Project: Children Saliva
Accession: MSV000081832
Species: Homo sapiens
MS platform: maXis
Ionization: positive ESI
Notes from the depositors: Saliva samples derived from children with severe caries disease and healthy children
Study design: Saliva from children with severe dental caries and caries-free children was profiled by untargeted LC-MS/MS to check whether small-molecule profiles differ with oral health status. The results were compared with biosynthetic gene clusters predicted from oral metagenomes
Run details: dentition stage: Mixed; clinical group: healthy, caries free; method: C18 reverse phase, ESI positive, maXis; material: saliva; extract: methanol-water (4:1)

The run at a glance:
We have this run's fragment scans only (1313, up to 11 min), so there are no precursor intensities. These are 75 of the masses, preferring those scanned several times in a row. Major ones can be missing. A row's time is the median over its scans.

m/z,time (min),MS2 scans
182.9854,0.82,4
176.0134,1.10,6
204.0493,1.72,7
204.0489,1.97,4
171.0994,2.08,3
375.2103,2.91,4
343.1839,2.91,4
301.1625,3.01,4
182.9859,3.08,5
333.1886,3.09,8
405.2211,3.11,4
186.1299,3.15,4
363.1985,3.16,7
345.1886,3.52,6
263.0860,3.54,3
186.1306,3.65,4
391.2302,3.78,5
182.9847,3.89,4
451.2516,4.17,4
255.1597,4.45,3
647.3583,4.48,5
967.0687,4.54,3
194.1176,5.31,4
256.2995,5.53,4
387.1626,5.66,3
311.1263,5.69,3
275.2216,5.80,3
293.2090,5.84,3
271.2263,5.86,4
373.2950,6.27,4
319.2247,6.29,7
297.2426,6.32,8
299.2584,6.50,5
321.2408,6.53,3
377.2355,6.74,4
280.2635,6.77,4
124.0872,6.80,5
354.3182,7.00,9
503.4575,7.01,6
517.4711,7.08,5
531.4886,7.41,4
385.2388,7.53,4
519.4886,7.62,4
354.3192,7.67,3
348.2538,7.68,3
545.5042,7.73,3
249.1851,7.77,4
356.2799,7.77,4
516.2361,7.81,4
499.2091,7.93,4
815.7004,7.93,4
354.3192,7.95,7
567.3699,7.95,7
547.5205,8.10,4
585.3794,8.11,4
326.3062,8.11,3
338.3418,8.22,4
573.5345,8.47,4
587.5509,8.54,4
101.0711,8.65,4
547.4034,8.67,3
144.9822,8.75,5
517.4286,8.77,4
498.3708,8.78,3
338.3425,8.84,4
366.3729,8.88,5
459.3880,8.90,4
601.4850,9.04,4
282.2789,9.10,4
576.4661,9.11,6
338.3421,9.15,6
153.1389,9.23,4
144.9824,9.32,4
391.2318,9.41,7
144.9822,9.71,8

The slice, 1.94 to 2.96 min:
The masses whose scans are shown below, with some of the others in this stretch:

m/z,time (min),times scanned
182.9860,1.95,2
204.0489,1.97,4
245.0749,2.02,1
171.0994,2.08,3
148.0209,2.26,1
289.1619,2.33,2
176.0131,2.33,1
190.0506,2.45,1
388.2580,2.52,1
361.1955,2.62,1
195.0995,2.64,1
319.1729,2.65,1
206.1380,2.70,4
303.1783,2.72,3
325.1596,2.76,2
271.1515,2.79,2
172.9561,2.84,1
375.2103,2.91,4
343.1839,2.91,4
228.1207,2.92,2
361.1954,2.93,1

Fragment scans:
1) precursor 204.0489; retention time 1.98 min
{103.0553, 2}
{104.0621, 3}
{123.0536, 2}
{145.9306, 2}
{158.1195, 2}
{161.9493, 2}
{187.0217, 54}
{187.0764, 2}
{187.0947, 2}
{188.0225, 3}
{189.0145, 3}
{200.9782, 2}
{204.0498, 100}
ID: Ion formula C8H11FNO2S+; adduct and structure open. Confidence 0.97. Likely class: Benzene and substituted derivatives. A better scan would help confirm this.
Annotated peaks:
187.0217 C8H8FO2S+ (NH3 lost)
204.0498 precursor

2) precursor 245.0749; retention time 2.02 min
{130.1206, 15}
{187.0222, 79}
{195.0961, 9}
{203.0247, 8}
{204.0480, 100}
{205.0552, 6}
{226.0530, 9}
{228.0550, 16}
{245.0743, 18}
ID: Ranked ion formulas (unconfirmed): C13H13N2OS+ 0.89. If right, neutral C13H12N2OS, [M+H]+. Under C13H13N2OS+: fragments: 204.0480 C11H10NOS+, 187.0222 C11H7OS+.

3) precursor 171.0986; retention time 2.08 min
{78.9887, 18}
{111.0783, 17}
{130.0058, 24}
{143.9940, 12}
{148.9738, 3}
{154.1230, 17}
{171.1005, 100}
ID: Losses from the precursor: C2H4O2 to 111.0783.

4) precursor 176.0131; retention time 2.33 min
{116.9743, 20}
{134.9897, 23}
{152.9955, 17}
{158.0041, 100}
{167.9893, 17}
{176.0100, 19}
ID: Likely iron adduct ion: FeC5H12O3+. A better scan would help confirm this. Confidence 0.71.

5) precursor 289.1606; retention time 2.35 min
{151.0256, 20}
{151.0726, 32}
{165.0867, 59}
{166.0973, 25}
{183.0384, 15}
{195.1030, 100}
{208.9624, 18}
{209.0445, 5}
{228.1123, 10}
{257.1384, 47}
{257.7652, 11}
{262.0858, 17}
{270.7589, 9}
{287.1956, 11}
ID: Ion formula C10H21N6O4+; adduct and structure open. A better scan would help confirm this. Much of the strong signal is not assigned to this ion.

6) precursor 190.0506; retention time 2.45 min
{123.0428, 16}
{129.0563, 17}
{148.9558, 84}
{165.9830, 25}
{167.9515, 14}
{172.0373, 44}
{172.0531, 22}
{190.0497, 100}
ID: Best ion formula, uncertain: C10H8NO3+. A better scan would help confirm this.

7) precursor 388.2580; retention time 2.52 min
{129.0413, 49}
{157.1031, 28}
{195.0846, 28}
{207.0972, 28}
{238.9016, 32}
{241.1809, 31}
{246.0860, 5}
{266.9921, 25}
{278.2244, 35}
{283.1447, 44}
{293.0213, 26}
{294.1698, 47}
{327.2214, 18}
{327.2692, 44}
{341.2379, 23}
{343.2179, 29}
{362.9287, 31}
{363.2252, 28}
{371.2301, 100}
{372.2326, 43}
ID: Losses from the precursor: NH3 to 371.2301. Ranked ion formulas (unconfirmed): C20H35N3NaO3+ 0.11.

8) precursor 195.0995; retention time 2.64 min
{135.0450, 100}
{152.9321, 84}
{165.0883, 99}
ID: Best ion formula, uncertain: C9H16NaO3+. A better scan would help confirm this.

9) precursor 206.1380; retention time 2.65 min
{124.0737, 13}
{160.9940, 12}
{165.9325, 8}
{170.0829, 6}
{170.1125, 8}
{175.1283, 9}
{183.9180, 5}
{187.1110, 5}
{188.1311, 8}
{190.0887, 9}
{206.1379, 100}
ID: Ion formula C9H20NO4+; adduct and structure open. A better scan would help confirm this.

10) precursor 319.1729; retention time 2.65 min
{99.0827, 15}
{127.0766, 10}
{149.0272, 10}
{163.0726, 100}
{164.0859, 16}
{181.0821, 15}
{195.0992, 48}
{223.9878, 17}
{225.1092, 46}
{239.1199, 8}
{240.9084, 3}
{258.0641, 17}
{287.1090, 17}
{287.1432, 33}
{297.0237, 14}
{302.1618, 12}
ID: Likely formula C11H22N6O5 ([M+H]+, ion C11H23N6O5+). A better scan would help confirm this. Confidence 0.76.
Annotated peaks:
163.0726 C6H7N6+
181.0821 C5H13N2O5+ (C6H10N4 lost)
195.0992 C9H13N3O2+•
225.1092 C8H13N6O2+
Ranked candidates for C11H22N6O5 [M+H]+:
COCN(CO)c1nc(NCO)nc(N(COC)COC)n1: 0.15
COCNc1nc(N(CO)COC)nc(N(CO)COC)n1: 0.08
COCN(CO)c1nc(N(C)CO)nc(N(COC)OC)n1: 0.03
not listed: 0.74

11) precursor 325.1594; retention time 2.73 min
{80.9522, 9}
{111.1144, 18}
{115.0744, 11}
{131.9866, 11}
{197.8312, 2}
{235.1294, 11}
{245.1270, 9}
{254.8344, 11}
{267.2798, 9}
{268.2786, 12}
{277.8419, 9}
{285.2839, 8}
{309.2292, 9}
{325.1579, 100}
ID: Best ion formula, uncertain: C11H22N6NaO4+. This ion alone may not settle the call.

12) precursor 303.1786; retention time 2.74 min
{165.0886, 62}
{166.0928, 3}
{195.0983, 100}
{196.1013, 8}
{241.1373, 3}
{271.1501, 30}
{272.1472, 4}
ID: Ion formula C11H23N6O4+; adduct and structure open.

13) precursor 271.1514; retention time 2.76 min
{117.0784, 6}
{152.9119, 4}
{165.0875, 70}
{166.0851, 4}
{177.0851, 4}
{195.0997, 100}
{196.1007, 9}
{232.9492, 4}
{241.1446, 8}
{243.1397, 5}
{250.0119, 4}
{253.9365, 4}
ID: Best ion formula, uncertain: C10H19N6O3+. This ion alone may not settle the call. Confidence 0.73.
Annotated peaks:
165.0875 C6H9N6+ (C4H10O3 lost)
195.0997 C7H11N6O+ (C3H8O2 lost)

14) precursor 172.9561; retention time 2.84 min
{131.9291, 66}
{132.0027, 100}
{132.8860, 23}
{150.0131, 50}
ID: Reads as inorganic or metal-containing ion. A better scan would help confirm this. Confidence 0.78.

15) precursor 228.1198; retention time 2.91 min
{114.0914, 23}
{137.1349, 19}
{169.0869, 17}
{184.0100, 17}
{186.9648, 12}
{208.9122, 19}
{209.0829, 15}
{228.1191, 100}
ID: Best ion formula, uncertain: C9H19NNaO4+. This ion alone may not settle the call.

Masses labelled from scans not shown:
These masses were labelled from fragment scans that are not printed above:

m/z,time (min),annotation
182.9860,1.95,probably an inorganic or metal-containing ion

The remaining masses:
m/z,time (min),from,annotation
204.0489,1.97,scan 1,probably C8H11FNO2S+
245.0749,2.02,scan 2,unlabelled
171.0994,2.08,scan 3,unlabelled
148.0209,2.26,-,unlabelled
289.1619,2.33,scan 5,probably C10H21N6O4+ (the spectrum may be mixed)
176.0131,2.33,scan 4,probably an iron adduct ion
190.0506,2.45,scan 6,tentatively C10H8NO3+
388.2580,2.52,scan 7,unlabelled
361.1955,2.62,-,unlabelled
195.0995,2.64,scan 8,tentatively C9H16NaO3+
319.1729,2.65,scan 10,probably C11H22N6O5 [M+H]+
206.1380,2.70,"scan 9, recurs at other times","probably C9H20NO4+ (perhaps background, or a peak's tail)"
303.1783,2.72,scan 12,probably C11H23N6O4+
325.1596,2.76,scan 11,tentatively C11H22N6NaO4+
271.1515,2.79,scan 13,tentatively C10H19N6O3+
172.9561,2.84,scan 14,probably an inorganic or metal-containing ion
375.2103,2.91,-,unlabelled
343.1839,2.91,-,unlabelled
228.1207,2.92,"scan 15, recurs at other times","tentatively C9H19NNaO4+ (perhaps background, or a peak's tail)"
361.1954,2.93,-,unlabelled